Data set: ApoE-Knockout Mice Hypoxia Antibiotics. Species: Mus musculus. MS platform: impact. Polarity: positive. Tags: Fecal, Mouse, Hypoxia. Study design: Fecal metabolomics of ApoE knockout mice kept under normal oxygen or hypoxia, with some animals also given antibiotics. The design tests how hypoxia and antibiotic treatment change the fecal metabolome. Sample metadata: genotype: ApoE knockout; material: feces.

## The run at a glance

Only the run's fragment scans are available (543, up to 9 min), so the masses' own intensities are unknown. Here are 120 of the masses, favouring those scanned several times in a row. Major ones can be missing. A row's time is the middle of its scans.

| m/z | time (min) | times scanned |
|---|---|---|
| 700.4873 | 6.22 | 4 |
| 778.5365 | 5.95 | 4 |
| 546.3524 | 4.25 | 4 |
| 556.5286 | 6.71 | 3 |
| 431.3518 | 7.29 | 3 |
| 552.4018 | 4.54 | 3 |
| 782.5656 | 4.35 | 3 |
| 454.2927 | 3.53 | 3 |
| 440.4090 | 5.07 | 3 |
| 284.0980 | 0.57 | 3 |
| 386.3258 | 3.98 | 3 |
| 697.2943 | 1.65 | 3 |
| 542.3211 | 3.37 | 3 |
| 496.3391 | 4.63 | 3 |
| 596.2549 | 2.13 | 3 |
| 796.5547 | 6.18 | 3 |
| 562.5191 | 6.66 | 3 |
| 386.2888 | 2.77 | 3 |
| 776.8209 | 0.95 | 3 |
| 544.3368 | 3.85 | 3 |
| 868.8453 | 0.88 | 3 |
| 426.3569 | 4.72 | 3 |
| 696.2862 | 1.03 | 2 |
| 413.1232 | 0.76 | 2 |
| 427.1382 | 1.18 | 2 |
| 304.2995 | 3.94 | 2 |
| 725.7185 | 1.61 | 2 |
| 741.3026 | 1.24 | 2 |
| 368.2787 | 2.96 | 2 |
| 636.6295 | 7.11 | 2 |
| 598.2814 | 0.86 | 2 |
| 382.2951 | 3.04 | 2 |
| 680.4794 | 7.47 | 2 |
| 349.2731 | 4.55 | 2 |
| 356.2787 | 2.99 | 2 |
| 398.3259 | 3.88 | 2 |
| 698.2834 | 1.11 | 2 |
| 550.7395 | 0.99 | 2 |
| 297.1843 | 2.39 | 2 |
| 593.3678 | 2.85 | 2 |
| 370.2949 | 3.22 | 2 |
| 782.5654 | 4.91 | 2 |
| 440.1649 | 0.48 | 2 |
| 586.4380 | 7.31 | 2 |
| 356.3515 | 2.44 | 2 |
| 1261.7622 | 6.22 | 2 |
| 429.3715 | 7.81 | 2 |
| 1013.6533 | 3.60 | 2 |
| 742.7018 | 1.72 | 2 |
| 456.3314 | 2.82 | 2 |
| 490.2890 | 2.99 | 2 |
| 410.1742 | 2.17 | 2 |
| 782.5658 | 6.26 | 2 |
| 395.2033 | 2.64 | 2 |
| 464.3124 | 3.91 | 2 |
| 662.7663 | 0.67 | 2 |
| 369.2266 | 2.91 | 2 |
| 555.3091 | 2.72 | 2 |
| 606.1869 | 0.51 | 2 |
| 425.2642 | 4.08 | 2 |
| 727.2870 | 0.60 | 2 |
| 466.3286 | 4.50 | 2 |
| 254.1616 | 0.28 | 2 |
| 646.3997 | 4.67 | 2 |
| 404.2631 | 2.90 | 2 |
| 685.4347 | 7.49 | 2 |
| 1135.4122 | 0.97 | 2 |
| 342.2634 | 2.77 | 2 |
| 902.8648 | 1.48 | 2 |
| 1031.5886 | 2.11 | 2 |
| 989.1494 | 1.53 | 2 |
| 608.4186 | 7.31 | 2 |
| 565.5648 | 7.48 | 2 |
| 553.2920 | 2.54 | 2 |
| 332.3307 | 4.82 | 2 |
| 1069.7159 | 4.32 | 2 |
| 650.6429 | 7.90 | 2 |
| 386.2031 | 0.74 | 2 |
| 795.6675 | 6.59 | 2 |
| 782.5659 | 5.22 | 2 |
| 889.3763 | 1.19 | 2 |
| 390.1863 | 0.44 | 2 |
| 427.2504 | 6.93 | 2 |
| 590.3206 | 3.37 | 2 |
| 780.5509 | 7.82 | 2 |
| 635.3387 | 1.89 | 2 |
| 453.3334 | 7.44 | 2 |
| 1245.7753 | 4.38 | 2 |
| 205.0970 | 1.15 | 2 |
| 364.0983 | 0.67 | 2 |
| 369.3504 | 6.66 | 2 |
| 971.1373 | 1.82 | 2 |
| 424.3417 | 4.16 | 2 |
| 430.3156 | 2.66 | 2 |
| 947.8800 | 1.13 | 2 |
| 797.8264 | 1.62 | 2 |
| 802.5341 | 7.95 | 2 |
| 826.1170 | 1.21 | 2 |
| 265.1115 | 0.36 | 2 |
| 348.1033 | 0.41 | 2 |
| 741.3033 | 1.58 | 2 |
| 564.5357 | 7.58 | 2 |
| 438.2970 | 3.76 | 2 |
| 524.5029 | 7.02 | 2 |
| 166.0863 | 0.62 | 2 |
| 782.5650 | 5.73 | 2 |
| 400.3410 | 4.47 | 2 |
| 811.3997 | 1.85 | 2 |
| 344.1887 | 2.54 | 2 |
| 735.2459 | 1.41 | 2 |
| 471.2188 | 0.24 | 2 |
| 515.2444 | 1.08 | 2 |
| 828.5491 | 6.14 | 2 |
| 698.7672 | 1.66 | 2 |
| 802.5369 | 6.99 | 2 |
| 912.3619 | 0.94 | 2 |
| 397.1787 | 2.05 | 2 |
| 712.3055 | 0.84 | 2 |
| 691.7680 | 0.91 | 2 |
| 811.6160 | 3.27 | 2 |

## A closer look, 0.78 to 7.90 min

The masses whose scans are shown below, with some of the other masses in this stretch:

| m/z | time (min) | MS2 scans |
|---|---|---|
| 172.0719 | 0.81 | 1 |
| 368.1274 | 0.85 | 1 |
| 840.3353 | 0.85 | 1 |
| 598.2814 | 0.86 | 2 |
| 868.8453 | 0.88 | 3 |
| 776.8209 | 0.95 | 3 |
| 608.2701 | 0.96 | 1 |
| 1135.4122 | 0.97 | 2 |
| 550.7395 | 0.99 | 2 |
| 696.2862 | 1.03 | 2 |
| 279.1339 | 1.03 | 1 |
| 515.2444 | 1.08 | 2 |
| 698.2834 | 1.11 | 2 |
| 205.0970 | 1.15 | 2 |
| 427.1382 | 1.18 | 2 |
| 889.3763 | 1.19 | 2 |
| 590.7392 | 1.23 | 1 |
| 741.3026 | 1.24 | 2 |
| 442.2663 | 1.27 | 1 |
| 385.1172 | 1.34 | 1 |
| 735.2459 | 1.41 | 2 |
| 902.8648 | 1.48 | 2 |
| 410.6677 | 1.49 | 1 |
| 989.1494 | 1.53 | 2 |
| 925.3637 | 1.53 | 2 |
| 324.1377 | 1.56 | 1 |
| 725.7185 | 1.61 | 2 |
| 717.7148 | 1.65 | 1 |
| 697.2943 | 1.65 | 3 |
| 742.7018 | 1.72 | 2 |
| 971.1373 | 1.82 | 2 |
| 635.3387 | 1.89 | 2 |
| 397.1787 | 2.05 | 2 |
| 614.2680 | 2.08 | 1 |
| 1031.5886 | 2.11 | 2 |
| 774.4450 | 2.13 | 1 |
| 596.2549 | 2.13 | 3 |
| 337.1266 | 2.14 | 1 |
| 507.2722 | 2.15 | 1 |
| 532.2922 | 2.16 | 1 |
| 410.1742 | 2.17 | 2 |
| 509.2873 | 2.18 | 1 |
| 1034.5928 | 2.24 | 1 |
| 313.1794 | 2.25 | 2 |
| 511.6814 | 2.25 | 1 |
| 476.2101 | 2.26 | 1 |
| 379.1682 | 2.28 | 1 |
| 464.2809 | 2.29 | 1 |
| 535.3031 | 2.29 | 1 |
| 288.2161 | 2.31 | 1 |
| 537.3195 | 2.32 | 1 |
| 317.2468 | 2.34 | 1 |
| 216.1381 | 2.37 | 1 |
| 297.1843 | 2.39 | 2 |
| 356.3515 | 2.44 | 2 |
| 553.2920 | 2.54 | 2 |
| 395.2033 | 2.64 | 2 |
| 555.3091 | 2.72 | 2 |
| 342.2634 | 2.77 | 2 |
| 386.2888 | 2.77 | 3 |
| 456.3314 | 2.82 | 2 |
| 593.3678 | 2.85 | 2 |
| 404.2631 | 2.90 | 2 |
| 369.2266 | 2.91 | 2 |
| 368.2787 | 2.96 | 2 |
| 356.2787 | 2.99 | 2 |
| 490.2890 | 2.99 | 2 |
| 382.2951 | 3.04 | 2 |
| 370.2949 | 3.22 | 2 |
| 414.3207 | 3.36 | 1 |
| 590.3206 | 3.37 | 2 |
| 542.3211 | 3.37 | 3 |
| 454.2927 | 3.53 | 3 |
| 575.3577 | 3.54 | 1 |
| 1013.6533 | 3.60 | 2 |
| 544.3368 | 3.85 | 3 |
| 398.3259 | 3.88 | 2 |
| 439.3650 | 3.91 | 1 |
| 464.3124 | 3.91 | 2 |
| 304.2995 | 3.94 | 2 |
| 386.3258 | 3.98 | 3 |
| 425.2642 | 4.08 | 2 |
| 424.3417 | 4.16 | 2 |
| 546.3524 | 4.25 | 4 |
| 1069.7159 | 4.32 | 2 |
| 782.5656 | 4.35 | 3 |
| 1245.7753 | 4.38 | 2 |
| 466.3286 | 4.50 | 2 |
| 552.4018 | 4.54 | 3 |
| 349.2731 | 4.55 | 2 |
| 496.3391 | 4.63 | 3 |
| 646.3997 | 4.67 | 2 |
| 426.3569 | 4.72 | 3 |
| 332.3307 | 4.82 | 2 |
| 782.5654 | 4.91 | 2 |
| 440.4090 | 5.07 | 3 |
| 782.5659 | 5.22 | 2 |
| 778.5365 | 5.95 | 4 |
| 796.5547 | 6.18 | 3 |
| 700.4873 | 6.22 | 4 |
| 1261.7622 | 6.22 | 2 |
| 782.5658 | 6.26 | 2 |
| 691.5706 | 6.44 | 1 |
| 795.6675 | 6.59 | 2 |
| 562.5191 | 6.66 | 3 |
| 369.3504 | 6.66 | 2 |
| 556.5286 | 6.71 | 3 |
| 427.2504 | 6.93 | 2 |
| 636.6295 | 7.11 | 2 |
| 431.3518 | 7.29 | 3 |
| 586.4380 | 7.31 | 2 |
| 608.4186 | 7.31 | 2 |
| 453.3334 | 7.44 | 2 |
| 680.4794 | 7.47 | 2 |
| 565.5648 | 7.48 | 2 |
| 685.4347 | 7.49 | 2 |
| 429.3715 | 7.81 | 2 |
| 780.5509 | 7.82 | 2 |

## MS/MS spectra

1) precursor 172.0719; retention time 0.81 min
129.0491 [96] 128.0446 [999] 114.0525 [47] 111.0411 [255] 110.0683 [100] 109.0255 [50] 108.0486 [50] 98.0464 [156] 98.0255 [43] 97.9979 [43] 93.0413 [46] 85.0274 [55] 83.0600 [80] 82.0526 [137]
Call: C6H9N3O3, seen as [M+H]+; assigned to Metronidazole, Cc1ncc([N+](=O)[O-])n1CCO. Likely class: Azoles.
Candidates for C6H9N3O3 [M+H]+, with the chance of each: 0.91 Metronidazole, Cc1ncc([N+](=O)[O-])n1CCO | 0.09 not listed
Annotated peaks: 128.0446: C4H6N3O2+ (loss of C2H4O) | 85.0274: C4H5O2+ (loss of C2H5N3O) | 83.0600: C4H7N2+ (loss of C2H3NO3)

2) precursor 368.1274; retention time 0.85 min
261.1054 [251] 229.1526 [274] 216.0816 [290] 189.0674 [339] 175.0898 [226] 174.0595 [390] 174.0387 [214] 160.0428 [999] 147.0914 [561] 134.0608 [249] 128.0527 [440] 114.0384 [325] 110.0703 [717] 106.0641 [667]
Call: [M+H]+ of C16H21N3O5S; a weak lead is CC1(C)SC(C(NC(=O)C(N)c2ccccc2)C(=O)O)NC1C(=O)O or something close to it. Likely class: Carboxylic acids and derivatives.
Annotated peaks: 261.1054: C14H17N2OS+ (loss of C2H5NO4) | 175.0898: C7H15N2OS+ (loss of C9H7NO4) | 174.0387: C6H8NO5+ (loss of C10H14N2S) | 160.0428: C6H10NO2S+ | 147.0914: C9H11N2+ | 134.0608: C8H8NO+ | 128.0527: C6H10NS+ | 110.0703: C5H8N3+ | 106.0641: C7H8N+

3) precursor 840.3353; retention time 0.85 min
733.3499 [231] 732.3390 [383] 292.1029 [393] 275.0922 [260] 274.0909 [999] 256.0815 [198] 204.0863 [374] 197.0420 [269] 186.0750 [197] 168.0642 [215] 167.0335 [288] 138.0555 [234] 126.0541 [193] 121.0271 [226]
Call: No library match. Formula: undetermined. By mass alone: 138.0555 C7H8NO2+.

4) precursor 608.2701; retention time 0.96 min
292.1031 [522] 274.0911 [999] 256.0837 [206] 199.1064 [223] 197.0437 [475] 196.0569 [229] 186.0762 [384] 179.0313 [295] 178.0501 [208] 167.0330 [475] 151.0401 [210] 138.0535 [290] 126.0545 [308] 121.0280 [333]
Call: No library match. Formula: undetermined.

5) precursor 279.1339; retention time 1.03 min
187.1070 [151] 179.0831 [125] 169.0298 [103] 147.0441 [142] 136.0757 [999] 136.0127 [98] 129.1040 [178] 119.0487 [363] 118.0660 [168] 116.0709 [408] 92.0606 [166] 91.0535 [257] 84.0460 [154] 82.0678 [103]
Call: Tentative composition C14H19N2O4+. Likely class: Carboxylic acids and derivatives.
Annotated peaks: 187.1070: C8H15N2O3+ (loss of C6H4O) | 147.0441: C9H7O2+ (loss of C5H12N2O2) | 136.0757: C8H10NO+ (loss of C6H9NO3) | 119.0487: C8H7O+ (loss of C6H12N2O3) | 118.0660: C8H8N+ (loss of C6H11NO4) | 116.0709: C5H10NO2+ (loss of C9H9NO2) | 91.0535: C7H7+ (loss of C7H12N2O4)

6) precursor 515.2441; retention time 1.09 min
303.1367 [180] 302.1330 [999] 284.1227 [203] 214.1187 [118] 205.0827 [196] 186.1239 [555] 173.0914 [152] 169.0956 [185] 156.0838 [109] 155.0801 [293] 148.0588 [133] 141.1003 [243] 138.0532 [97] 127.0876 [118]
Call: Ion C21H35N6O9+, likely [M+H]+ of C21H34N6O9; structure open. Likely class: Carboxylic acids and derivatives. This scan alone may not settle the call.
Candidates for C21H34N6O9 [M+H]+, with the chance of each: 0.17 CC(C)C(NC(=O)C(N)CC(N)=O)C(=O)N1CCCC1C(=O)NCC(=O)NC(CCC(=O)O)C(=O)O (in silico) | 0.83 not listed
Annotated peaks: 302.1330: C12H20N3O6+ | 284.1227: C12H18N3O5+ | 214.1187: C9H16N3O3+ | 186.1239: C8H16N3O2+ | 173.0914: C7H13N2O3+ | 169.0956: C6H11N5O+• | 127.0876: C6H11N2O+

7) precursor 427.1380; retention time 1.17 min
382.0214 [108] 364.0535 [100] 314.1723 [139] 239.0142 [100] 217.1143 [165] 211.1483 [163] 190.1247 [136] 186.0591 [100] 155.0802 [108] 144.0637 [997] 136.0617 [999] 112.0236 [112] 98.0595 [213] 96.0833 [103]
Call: Tentative composition C16H23N6O6S+. This scan alone may not settle the call.
Candidates for C16H22N6O6S [M+H]+, with the chance of each: 0.08 CC(=O)NC(CCSCC1OC(n2cnc3c(N)ncnc32)C(O)C1O)C(=O)O (in silico) | 0.03 CC(=O)N(CC1OC(n2cnc3c(N)ncnc32)C(O)C1O)C(CCS)C(=O)O | 0.89 not listed
Annotated peaks: 136.0617: C5H6N5+ | 112.0236: CH6NO5+ | 98.0595: C5H8NO+

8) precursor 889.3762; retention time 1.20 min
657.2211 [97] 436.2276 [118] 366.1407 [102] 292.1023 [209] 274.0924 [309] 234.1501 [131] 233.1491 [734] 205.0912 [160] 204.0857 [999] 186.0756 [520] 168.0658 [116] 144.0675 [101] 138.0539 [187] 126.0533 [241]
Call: Tentative composition C35H61N4O22+.
Annotated peaks: 366.1407: C14H24NO10+ | 292.1023: C11H18NO8+ | 274.0924: C11H16NO7+ | 233.1491: C10H21N2O4+ | 204.0857: C8H14NO5+ | 186.0756: C8H12NO4+ | 168.0658: C8H10NO3+ | 144.0675: C9H8N2+• | 138.0539: C7H8NO2+ | 126.0533: C4H6N4O+•

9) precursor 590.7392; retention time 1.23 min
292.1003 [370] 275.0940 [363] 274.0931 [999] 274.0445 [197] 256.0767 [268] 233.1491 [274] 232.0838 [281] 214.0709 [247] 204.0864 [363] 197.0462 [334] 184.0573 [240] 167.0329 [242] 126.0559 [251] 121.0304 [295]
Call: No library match. Formula: undetermined. By mass alone: 126.0559 C6H8NO2+.

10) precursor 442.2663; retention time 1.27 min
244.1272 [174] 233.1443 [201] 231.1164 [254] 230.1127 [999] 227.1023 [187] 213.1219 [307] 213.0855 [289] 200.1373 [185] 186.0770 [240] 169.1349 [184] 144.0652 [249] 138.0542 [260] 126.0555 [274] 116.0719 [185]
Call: Tentative composition C20H36N5O6+. This spectrum alone may not be enough to confirm it.
Annotated peaks: 244.1272: C10H18N3O4+ (loss of C10H18N2O2) | 230.1127: C9H16N3O4+ | 227.1023: C10H15N2O4+ | 144.0652: C6H10NO3+ | 138.0542: C7H8NO2+ | 126.0555: C6H8NO2+

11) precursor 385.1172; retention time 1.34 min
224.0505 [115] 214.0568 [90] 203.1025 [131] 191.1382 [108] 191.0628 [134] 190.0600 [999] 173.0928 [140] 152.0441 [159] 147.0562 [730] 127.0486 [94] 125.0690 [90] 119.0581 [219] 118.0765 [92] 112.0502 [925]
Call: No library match. Formula: undetermined.

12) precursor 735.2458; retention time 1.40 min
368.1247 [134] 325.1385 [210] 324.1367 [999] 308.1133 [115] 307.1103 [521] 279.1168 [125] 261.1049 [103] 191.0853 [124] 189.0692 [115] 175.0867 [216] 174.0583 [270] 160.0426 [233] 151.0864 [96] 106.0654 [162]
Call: Tentative composition C32H43N6O10S2+. Likely class: Carboxylic acids and derivatives.
Annotated peaks: 175.0867: C10H11N2O+ | 174.0583: C7H12NO2S+ | 160.0426: C6H10NO2S+ | 151.0864: C8H11N2O+ | 106.0654: C7H8N+

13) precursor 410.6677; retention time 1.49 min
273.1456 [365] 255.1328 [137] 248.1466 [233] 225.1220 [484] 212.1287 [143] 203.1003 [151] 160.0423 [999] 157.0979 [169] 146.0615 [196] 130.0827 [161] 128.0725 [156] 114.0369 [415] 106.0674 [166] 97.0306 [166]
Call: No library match. Formula: undetermined.

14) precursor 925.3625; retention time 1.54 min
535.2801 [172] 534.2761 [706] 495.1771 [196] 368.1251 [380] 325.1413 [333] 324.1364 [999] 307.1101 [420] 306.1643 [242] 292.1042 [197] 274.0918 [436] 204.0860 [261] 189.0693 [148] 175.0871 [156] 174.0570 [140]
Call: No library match. Formula: undetermined.

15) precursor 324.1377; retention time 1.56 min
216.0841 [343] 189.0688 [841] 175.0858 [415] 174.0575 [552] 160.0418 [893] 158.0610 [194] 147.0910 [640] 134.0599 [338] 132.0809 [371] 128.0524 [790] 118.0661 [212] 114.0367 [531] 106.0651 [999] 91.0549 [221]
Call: Likely CC1(C)SC(CNC(=O)C(N)c2ccccc2)NC1C(=O)O (C15H21N3O3S, [M+H]+).
Candidates for C15H21N3O3S [M+H]+, with the chance of each: 0.77 CC1(C)SC(CNC(=O)C(N)c2ccccc2)NC1C(=O)O | 0.23 not listed
Annotated peaks: 216.0841: C13H14NS+ (loss of C2H8N2O3) | 189.0688: C7H13N2O2S+ (*NCC1NC(C(=O)O)C(C)(C)S1) | 175.0858: C10H11N2O+ (loss of C5H11NO2S) | 174.0575: C7H12NO2S+ (*CC1NC(C(=O)O)C(C)(C)S1) | 160.0418: C6H10NO2S+ (*C1NC(C(=O)O)C(C)(C)S1) | 158.0610: C10H8NO+ (loss of C5H14N2O2S) | 147.0910: C9H11N2+ (loss of C6H11NO3S) | 134.0599: C8H8NO+ (*C(=O)C(N)c1ccccc1) | 132.0809: C9H10N+ (loss of C6H12N2O3S) | 128.0524: C6H10NS+ (loss of C9H12N2O3) | 118.0661: C8H8N+ | 114.0367: C5H8NS+ | 106.0651: C7H8N+ (*C(N)c1ccccc1) | 91.0549: C7H7+ benzyl/tropylium

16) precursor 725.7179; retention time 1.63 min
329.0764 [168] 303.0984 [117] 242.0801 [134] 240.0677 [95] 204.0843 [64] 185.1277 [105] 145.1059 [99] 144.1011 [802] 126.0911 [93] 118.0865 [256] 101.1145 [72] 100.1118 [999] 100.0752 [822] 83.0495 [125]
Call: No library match. Formula: undetermined. By mass alone: 118.0865 C5H12NO2+, 100.1118 C6H14N+.

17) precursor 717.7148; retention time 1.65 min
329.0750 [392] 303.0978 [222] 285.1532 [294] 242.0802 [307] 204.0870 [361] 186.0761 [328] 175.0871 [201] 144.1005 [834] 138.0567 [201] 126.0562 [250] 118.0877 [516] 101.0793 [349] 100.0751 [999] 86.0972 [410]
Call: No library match. Formula: undetermined. By mass alone: 86.0972 C5H12N+.

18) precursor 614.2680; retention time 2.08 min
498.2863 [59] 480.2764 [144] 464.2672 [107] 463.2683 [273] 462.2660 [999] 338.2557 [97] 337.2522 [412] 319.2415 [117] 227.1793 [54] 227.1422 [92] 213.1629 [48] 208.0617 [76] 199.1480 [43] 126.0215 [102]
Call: Tentative composition C26H48NO11S2+. This ion alone may not settle the call.
Annotated peaks: 480.2764: C22H42NO10+ (loss of C4H6OS2) | 462.2660: C22H40NO9+ (loss of C4H8O2S2) | 337.2522: C24H33O+ | 319.2415: C24H31+ | 227.1793: C17H23+ | 227.1422: C16H19O+ | 213.1629: C16H21+ | 208.0617: C10H10NO4+ | 199.1480: C15H19+ | 126.0215: C2H8NO3S+

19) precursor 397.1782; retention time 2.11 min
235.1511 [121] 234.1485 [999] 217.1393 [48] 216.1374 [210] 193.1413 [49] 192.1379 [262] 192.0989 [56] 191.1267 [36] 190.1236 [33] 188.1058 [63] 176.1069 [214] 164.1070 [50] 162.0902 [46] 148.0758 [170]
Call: Tentative composition C19H29N2O5S+.
Annotated peaks: 234.1485: C14H20NO2+ (loss of C5H9NO3S) | 216.1374: C14H18NO+ (loss of C5H11NO4S) | 192.1379: C12H18NO+ | 188.1058: C12H14NO+ | 176.1069: C11H14NO+ | 164.1070: C10H14NO+ | 162.0902: C10H12NO+ | 148.0758: C9H10NO+

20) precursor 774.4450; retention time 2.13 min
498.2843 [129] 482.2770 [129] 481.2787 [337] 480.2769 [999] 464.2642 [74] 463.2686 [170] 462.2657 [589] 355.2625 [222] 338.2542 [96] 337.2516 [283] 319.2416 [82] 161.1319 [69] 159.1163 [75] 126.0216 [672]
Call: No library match. Formula: undetermined. By mass alone: 161.1319 C12H17+, 159.1163 C12H15+.

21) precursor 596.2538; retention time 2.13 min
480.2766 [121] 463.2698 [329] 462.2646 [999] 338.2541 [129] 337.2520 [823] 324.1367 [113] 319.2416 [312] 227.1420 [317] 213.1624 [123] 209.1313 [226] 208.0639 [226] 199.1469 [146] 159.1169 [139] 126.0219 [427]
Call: [M+H]+ of C26H45NO10S2; a weak lead is 3-Sulfocholyltaurine, CC(CCC(=O)NCCS(=O)(=O)O)C1CCC2C3C(O)CC4CC(OS(=O)(=O)O)CCC4(C)C3CC(O)C12C or something close to it. Likely class: Steroids and steroid derivatives.
Candidates for C26H45NO10S2 [M+H]+, with the chance of each: 0.40 3-Sulfocholyltaurine, CC(CCC(=O)NCCS(=O)(=O)O)C1CCC2C3C(O)CC4CC(OS(=O)(=O)O)CCC4(C)C3CC(O)C12C | 0.13 CC(CCC(=O)NCCS(=O)(=O)O)C1CCC2C3C(OS(=O)(=O)O)CC4CC(O)CCC4(C)C3CC(O)C12C | 0.06 CC(CCC(=O)NCCS(=O)(=O)O)C1CCC2C3C(OS(=O)(=O)O)C(O)C4CC(O)CCC4(C)C3CCC12C | 0.41 not listed
Annotated peaks: 480.2766: C22H42NO10+ (loss of C4H4S2) | 337.2520: C24H33O+ | 324.1367: C23H18NO+ | 319.2416: C24H31+ | 227.1420: C16H19O+ | 213.1624: C16H21+ | 209.1313: C16H17+ | 208.0639: C7H14NO4S+ | 199.1469: C15H19+ | 159.1169: C12H15+ | 126.0219: C2H8NO3S+

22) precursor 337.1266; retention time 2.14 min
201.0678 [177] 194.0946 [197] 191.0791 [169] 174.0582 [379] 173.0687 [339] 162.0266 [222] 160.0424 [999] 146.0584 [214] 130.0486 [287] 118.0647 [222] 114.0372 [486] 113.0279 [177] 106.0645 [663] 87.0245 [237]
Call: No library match. Formula: undetermined. By mass alone: 118.0647 C8H8N+, 106.0645 C7H8N+.

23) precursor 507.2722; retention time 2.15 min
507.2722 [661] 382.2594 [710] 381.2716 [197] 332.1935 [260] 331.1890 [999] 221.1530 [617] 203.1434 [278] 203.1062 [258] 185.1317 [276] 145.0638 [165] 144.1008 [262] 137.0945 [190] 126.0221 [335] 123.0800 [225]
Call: Ion C23H43N2O8S+, likely [M+H]+ of C23H42N2O8S; structure open. This scan alone may not settle the call.
Annotated peaks: 507.2722: precursor | 331.1890: C20H27O4+ | 221.1530: C14H21O2+ | 203.1434: C14H19O+ | 203.1062: C13H15O2+ | 185.1317: C14H17+ | 145.0638: C10H9O+ | 144.1008: C7H14NO2+ | 126.0221: C2H8NO3S+ | 123.0800: C8H11O+

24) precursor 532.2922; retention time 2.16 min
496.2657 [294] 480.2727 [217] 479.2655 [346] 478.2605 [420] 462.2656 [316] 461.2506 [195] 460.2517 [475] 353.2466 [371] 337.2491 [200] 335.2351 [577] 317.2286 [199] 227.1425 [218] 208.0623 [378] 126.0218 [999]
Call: Ion C26H46NO8S+, likely [M+H]+ of C26H45NO8S; structure open. Likely class: Steroids and steroid derivatives.
Candidates for C26H45NO8S [M+H]+, with the chance of each: 0.05 CC(CCC(=O)NCCS(=O)(=O)O)C1CCC2C3C(O)CC4C(O)C(O)CCC4(C)C3CC(O)C12C | 0.04 CC(CCC(=O)NCCS(=O)(=O)O)C1CCC2C3C(O)C(O)C4CC(O)CCC4(C)C3CC(O)C12C (in silico) | 0.04 CC(CCC(=O)NCCS(=O)(=O)O)C1CCC2(O)C3C(O)CC4CC(O)CC(O)C4(C)C3CCC12C | 0.87 not listed
Annotated peaks: 479.2655: C23H43O8S+ (loss of C3H3N) | 478.2605: C26H40NO5S+ (loss of 3 H2O) | 460.2517: C26H38NO4S+ | 353.2466: C24H33O2+ | 335.2351: C24H31O+ | 317.2286: C21H33S+ | 227.1425: C16H19O+ | 208.0623: C7H14NO4S+ | 126.0218: C2H8NO3S+

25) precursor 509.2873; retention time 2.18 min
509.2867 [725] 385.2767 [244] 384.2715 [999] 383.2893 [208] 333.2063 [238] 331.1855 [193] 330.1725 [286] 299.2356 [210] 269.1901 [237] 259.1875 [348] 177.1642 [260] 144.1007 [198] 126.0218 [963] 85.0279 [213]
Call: Ion C23H45N2O8S+, likely [M+H]+ of C23H44N2O8S; structure open.
Candidates for C23H44N2O8S [M+H]+, with the chance of each: 0.22 C[N+](C)(C)CC(CC(=O)[O-])OC(=O)CCCCCCCCCCCCC(=O)NCCS(=O)(=O)O (in silico) | 0.78 not listed
Annotated peaks: 509.2867: precursor | 384.2715: C21H38NO5+ (loss of C2H7NO3S) | 383.2893: C21H39N2O4+ (loss of C2H6O4S) | 331.1855: C15H27N2O6+ (loss of C8H18O2S) | 330.1725: C16H28NO4S+ (loss of C7H17NO4) | 299.2356: C21H31O+ | 269.1901: C19H25O+ | 177.1642: C13H21+ | 144.1007: C7H14NO2+ | 126.0218: C2H8NO3S+ | 85.0279: C4H5O2+

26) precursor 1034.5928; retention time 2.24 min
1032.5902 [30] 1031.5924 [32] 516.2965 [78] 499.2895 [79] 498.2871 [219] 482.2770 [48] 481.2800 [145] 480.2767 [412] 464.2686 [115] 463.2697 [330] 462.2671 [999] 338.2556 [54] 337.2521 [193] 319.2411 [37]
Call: Ion C46H92N5O16S2+, likely [2M+NH4]+ of C23H44N2O8S; structure open. This ion alone may not settle the call.

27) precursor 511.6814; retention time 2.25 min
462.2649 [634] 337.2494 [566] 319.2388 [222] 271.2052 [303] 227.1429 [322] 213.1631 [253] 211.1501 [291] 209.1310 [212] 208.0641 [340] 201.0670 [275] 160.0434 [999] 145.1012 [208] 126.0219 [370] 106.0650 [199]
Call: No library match. Formula: undetermined. By mass alone: 145.1012 C11H13+, 106.0650 C7H8N+.

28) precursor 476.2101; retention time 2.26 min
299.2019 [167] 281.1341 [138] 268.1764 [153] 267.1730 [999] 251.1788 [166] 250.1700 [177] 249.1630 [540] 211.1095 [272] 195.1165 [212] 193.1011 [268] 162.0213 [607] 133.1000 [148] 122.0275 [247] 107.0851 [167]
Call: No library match. Formula: undetermined. By mass alone: 107.0851 C8H11+.

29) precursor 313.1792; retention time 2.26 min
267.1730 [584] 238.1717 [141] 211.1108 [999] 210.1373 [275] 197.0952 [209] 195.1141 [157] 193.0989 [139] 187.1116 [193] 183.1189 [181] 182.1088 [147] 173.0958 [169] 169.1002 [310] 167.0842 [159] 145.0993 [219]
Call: Ion C20H25O3+, likely [M+H]+ of C20H24O3; structure open.
Candidates for C20H24O3 [M+H]+, with the chance of each: 0.26 CCc1c(C)ccc2c1C(=O)CC1C3(C)CCCC21COC3=O | 0.08 C=C(C)c1ccc2c(c1)C(=O)CC1C(C)(C(=O)O)CCCC21C (in silico) | 0.04 CCc1c(C)ccc2c1C(=O)CC1C3(C)CCCC21OCC3=O | 0.62 not listed
Annotated peaks: 267.1730: C19H23O+ (loss of CH2O2) | 238.1717: C18H22+• | 211.1108: C15H15O+ (loss of C5H10O2) | 197.0952: C14H13O+ (loss of C6H12O2) | 187.1116: C13H15O+ (loss of C7H10O2) | 182.1088: C14H14+• | 173.0958: C12H13O+ (loss of C8H12O2) | 169.1002: C13H13+ (loss of C7H12O3) | 167.0842: C13H11+ (loss of C7H14O3)

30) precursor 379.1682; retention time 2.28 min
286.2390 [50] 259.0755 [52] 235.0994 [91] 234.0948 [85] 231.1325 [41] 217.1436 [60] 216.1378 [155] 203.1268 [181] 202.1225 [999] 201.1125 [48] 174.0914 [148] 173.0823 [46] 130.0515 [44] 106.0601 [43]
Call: Ion C19H27N2O4S+, likely [M+H]+ of C19H26N2O4S; structure open. This scan alone may not settle the call.
Annotated peaks: 259.0755: C10H15N2O4S+ (loss of C9H12) | 235.0994: C10H19O4S+ (loss of C9H8N2) | 234.0948: C13H16NOS+ (loss of C6H11NO3) | 231.1325: C10H19N2O4+ (loss of C9H8S) | 216.1378: C14H18NO+ (loss of C5H9NO3S) | 202.1225: C13H16NO+ (loss of C6H11NO3S) | 201.1125: C10H17O4+ (loss of C9H10N2S) | 174.0914: C11H12NO+

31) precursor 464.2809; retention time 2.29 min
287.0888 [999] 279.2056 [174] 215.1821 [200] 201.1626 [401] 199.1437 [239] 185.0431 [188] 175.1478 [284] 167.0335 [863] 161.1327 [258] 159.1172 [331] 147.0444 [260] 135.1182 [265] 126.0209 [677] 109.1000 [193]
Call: Tentative composition C26H42NO4S+. Likely class: Steroids and steroid derivatives.
Annotated peaks: 215.1821: C13H27S+ | 201.1626: C15H21+ | 185.0431: C12H9S+ | 175.1478: C13H19+ | 167.0335: C8H7O4+ | 161.1327: C12H17+ | 159.1172: C12H15+ | 147.0444: C9H7O2+ | 126.0209: C2H8NO3S+ | 109.1000: C8H13+

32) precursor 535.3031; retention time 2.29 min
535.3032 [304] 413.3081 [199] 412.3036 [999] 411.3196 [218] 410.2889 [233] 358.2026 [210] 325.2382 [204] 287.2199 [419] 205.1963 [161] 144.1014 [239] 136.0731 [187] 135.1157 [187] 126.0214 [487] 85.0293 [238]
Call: Tentative composition C25H47N2O8S+. This scan alone may not settle the call.
Candidates for C25H46N2O8S [M+H]+, with the chance of each: 0.13 C[N+](C)(C)CC(CC(=O)[O-])OC(=O)CCCCCCCC=CCCCCCC(=O)NCCS(=O)(=O)O (in silico) | 0.87 not listed
Annotated peaks: 535.3032: precursor | 412.3036: C23H42NO5+ (loss of C2H5NO3S) | 411.3196: C23H43N2O4+ (loss of C2H4O4S) | 410.2889: C23H40NO5+ (loss of C2H7NO3S) | 358.2026: C18H32NO4S+ (loss of C7H15NO4) | 325.2382: C19H33O4+ | 287.2199: C16H31O4+ | 205.1963: C15H25+ | 144.1014: C7H14NO2+ | 135.1157: C10H15+ | 126.0214: C2H8NO3S+ | 85.0293: C4H5O2+

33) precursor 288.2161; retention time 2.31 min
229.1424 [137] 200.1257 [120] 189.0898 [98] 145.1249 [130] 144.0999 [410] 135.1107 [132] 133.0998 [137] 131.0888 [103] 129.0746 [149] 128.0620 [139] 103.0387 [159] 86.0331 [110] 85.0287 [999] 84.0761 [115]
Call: Ion formula C15H30NO4+; adduct and structure open.
Annotated peaks: 229.1424: C12H21O4+ (loss of C3H9N) | 133.0998: C10H13+ | 128.0620: C10H8+• | 103.0387: C4H7O3+ (loss of C11H23NO) | 85.0287: C4H5O2+

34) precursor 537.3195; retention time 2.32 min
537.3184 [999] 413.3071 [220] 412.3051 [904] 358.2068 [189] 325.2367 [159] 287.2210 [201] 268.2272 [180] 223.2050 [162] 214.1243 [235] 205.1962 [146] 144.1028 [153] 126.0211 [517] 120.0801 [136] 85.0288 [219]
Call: Ion C25H49N2O8S+, likely [M+H]+ of C25H48N2O8S; structure open. Likely class: Fatty Acyls.
Candidates for C25H48N2O8S [M+H]+, with the chance of each: 0.22 C[N+](C)(C)CC(CC(=O)[O-])OC(=O)CCCCCCCCCCCCCCC(=O)NCCS(=O)(=O)O (in silico) | 0.78 not listed
Annotated peaks: 412.3051: C23H42NO5+ (loss of C2H7NO3S) | 358.2068: C18H32NO4S+ (loss of C7H17NO4) | 325.2367: C19H33O4+ | 287.2210: C16H31O4+ | 268.2272: C16H30NO2+ | 223.2050: C15H27O+ | 214.1243: C11H20NOS+ | 205.1962: C15H25+ | 144.1028: C7H14NO2+ | 126.0211: C2H8NO3S+ | 120.0801: C8H10N+ | 85.0288: C4H5O2+

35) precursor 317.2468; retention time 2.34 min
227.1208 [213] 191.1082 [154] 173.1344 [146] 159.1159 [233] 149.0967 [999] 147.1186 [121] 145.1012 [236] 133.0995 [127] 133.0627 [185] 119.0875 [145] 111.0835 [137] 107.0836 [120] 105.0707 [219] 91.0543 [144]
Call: Ion formula C21H33O2+; adduct and structure open.
Candidates for C21H32O2 [M+H]+, with the chance of each: 0.11 5beta-pregnan-3,20-dione, CC(=O)C1CCC2C3CCC4CC(=O)CCC4(C)C3CCC12C | 0.04 CC12CCC(=O)CC1CCC1C2CCC2(C)C1CCC21CCO1 | 0.85 not listed
Annotated peaks: 159.1159: C12H15+ (loss of C9H18O2) | 149.0967: C10H13O+ (loss of C11H20O) | 145.1012: C11H13+ (loss of C10H20O2) | 105.0707: C8H9+ | 91.0543: C7H7+

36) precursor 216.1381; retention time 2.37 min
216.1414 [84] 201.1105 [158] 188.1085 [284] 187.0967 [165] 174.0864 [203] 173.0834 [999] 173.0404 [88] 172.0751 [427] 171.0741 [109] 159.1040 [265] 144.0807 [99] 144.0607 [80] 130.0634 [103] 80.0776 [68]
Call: Ion C14H18NO+, likely [M+H]+ of C14H17NO; structure open. Likely class: Quinolines and derivatives.
Candidates for C14H17NO [M+H]+, with the chance of each: 0.39 2-butyl-3-methyl-1H-quinolin-4-one, CCCCc1[nH]c2ccccc2c(=O)c1C | 0.61 not listed
Annotated peaks: 173.0834: C11H11NO+• | 172.0751: C11H10NO+ (loss of C3H8) | 159.1040: C11H13N+• | 144.0807: C10H10N+ (loss of C4H8O)

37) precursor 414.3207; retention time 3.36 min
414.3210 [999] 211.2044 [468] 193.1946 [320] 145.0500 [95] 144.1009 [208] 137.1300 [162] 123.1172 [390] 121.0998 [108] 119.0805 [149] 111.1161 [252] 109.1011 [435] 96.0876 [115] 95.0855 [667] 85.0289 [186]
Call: Ion formula C23H44NO5+; adduct and structure open.
Annotated peaks: 414.3210: precursor | 211.2044: C14H27O+ | 193.1946: C14H25+ | 145.0500: C6H9O4+ | 144.1009: C7H14NO2+ | 123.1172: C9H15+ | 121.0998: C9H13+ | 111.1161: C8H15+ | 109.1011: C8H13+ | 95.0855: C7H11+ | 85.0289: C4H5O2+

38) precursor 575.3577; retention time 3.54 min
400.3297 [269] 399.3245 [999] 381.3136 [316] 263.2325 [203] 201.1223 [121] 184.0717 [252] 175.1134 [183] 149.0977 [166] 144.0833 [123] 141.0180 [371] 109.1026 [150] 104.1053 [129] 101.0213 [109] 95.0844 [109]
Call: Ion formula C33H51O8+; adduct and structure open.
Annotated peaks: 399.3245: C27H43O2+ (loss of C6H8O6) | 381.3136: C27H41O+ (loss of C6H10O7) | 141.0180: C6H5O4+ | 95.0844: C7H11+

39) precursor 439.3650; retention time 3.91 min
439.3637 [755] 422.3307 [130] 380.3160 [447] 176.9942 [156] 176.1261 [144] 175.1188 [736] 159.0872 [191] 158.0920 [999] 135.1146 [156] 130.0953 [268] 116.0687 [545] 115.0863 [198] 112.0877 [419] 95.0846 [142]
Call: Ion C24H47N4O3+, likely [M+H]+ of C24H46N4O3; structure open. Likely class: Carboxylic acids and derivatives.
Annotated peaks: 439.3637: precursor | 380.3160: C23H42NO3+ (loss of CH5N3) | 175.1188: C6H15N4O2+ | 159.0872: C5H11N4O2+ | 158.0920: C6H12N3O2+ | 115.0863: C5H11N2O+ | 112.0877: C5H10N3+ | 95.0846: C7H11+

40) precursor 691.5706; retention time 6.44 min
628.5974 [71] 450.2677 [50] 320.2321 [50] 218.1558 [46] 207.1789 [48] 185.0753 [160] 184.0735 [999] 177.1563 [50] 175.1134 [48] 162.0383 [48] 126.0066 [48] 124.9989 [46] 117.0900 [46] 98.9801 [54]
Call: sphingomyelin; SM 33:0;O2; C38H79N2O6P; [M+H]+. Sum composition; the individual chains are not resolved.
Annotated peaks: 320.2321: C16H35NO3P+ | 184.0735: C5H15NO4P+ | 117.0900: C6H13O2+

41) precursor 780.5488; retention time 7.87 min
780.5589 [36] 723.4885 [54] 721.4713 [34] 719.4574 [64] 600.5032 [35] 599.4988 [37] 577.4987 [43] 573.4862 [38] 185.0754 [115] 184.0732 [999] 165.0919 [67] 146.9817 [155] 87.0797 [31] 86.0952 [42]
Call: Ion C44H79NO8P+, likely [M+H]+ of C44H78NO8P; structure open. Likely class: Glycerophospholipids.
Annotated peaks: 780.5589: precursor | 184.0732: C5H15NO4P+ | 165.0919: C10H13O2+ | 86.0952: C5H12N+

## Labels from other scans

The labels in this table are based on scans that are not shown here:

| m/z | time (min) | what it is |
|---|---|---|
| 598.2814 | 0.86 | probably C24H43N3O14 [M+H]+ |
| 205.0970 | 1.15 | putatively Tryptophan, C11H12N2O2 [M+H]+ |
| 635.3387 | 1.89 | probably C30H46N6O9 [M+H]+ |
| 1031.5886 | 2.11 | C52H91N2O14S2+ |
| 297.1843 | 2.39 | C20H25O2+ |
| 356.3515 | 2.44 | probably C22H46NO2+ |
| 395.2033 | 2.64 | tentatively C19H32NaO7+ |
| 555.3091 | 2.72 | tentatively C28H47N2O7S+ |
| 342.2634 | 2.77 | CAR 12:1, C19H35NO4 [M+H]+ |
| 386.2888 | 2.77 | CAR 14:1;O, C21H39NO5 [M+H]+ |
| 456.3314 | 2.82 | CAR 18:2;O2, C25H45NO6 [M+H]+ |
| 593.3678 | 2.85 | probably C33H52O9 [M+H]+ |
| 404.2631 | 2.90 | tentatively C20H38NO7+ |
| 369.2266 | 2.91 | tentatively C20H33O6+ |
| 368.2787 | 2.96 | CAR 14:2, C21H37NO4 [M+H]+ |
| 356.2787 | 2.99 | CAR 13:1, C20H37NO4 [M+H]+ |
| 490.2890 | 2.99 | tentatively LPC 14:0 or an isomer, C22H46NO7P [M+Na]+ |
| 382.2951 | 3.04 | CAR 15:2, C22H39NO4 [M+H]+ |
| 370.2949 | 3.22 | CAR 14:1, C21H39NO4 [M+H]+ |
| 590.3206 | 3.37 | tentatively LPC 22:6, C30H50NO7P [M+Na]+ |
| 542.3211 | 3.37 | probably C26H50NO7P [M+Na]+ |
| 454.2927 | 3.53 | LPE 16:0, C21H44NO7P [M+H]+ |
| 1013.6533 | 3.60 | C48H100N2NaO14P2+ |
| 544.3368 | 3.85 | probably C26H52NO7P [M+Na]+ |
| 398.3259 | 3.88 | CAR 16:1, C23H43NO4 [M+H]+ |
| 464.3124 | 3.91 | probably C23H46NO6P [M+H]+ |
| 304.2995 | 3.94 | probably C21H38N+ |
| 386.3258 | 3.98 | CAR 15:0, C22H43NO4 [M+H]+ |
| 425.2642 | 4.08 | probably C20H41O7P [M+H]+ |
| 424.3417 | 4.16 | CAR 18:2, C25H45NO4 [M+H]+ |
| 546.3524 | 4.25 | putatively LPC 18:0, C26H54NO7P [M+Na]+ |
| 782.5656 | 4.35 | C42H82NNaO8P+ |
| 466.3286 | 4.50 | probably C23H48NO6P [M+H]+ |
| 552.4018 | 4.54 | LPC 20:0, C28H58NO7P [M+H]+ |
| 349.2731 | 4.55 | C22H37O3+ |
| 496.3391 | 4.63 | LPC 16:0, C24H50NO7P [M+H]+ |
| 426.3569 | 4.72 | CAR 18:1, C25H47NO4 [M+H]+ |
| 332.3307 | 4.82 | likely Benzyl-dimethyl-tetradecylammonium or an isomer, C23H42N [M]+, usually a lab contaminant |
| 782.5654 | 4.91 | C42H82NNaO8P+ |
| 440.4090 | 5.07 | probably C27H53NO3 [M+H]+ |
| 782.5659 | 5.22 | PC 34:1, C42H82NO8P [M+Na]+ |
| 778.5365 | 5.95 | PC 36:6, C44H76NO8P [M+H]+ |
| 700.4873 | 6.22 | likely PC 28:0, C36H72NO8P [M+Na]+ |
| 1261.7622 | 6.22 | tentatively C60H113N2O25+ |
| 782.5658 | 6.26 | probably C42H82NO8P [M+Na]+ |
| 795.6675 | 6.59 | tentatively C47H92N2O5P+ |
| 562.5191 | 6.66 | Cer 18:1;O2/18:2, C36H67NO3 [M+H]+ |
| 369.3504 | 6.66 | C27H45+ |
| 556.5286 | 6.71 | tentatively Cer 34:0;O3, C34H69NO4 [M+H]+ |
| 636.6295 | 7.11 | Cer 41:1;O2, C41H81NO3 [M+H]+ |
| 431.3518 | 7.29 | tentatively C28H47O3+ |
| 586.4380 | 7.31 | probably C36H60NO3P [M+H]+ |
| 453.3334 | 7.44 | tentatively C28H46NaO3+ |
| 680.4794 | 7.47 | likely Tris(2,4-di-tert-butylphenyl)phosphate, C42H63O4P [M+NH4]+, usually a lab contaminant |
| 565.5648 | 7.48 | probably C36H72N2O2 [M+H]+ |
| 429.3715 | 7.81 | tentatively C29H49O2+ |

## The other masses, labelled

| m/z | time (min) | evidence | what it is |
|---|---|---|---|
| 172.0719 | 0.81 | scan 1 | Metronidazole, C6H9N3O3 [M+H]+ |
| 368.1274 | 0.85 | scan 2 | tentatively CC1(C)SC(C(NC(=O)C(N)c2ccccc2)C(=O)O)NC1C(=O)O or an isomer, C16H21N3O5S [M+H]+ |
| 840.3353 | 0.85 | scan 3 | unassigned |
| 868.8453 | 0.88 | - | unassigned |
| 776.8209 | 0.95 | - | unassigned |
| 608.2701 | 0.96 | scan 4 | unassigned |
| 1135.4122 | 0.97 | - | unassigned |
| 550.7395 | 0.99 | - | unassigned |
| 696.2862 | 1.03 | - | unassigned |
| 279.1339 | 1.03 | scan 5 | tentatively C14H19N2O4+ |
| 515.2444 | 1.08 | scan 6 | probably C21H34N6O9 [M+H]+ |
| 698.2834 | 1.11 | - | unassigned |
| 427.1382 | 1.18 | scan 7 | tentatively C16H23N6O6S+ |
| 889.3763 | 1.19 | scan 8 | tentatively C35H61N4O22+ |
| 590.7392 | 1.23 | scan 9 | unassigned |
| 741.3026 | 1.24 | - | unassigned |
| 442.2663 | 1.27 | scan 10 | tentatively C20H36N5O6+ |
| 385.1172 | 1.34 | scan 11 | unassigned |
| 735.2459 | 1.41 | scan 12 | tentatively C32H43N6O10S2+ |
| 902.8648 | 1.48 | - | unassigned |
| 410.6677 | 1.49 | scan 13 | unassigned |
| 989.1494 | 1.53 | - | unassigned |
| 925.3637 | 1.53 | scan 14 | unassigned |
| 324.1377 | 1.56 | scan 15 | likely CC1(C)SC(CNC(=O)C(N)c2ccccc2)NC1C(=O)O, C15H21N3O3S [M+H]+ |
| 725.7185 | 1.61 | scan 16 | unassigned |
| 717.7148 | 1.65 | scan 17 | unassigned |
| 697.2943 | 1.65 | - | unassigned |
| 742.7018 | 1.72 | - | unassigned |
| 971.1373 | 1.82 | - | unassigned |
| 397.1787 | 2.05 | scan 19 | tentatively C19H29N2O5S+ |
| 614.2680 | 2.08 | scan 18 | tentatively C26H48NO11S2+ |
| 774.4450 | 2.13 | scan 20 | unassigned |
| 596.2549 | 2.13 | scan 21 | tentatively 3-Sulfocholyltaurine or an isomer, C26H45NO10S2 [M+H]+ |
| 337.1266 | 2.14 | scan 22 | unassigned |
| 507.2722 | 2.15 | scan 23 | probably C23H42N2O8S [M+H]+ |
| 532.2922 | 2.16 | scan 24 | probably C26H45NO8S [M+H]+ |
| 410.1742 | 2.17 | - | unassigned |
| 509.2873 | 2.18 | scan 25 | probably C23H44N2O8S [M+H]+ |
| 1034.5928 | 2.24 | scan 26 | probably C23H44N2O8S [2M+NH4]+ |
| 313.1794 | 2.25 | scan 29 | probably C20H24O3 [M+H]+ |
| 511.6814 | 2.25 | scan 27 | unassigned |
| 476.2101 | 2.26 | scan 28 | unassigned |
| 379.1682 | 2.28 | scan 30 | probably C19H26N2O4S [M+H]+ |
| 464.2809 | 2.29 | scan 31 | tentatively C26H42NO4S+ |
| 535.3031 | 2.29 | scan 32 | tentatively C25H47N2O8S+ |
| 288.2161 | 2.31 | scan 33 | C15H30NO4+ |
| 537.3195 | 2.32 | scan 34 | probably C25H48N2O8S [M+H]+ |
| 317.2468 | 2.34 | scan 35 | C21H33O2+ |
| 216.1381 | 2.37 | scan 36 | probably C14H17NO [M+H]+ |
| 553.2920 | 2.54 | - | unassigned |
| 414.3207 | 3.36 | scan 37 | C23H44NO5+ |
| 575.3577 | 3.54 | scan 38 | C33H51O8+ |
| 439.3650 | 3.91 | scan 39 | probably C24H46N4O3 [M+H]+ |
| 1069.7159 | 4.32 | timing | probably [2M+Na]+ of the molecule that gives 546.3524 (putatively LPC 18:0) |
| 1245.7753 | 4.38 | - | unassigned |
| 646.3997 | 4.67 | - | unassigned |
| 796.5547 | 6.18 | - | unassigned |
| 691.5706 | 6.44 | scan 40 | SM 33:0;O2, C38H79N2O6P [M+H]+ |
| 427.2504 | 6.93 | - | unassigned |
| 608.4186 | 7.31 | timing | probably [M+Na]+ of the molecule that gives 586.4380 (C36H60NO3P) |
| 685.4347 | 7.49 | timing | probably [M+Na]+ of the molecule that gives 680.4794 (likely Tris(2,4-di-tert-butylphenyl)phosphate), usually a lab contaminant |
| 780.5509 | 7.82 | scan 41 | probably C44H78NO8P [M+H]+ |

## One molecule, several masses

- At 4.25 min, 2 masses probably come from one molecule, putatively LPC 18:0 (C26H54NO7P): 546.3524 [M+Na]+ and 1069.7159 [2M+Na]+.
- At 7.31 min, 2 masses probably come from one molecule, C36H60NO3P: 586.4380 [M+H]+ and 608.4186 [M+Na]+.
- At 7.47 min, 2 masses probably come from one molecule, likely Tris(2,4-di-tert-butylphenyl)phosphate (C42H63O4P), usually a lab contaminant: 680.4794 [M+NH4]+ and 685.4347 [M+Na]+.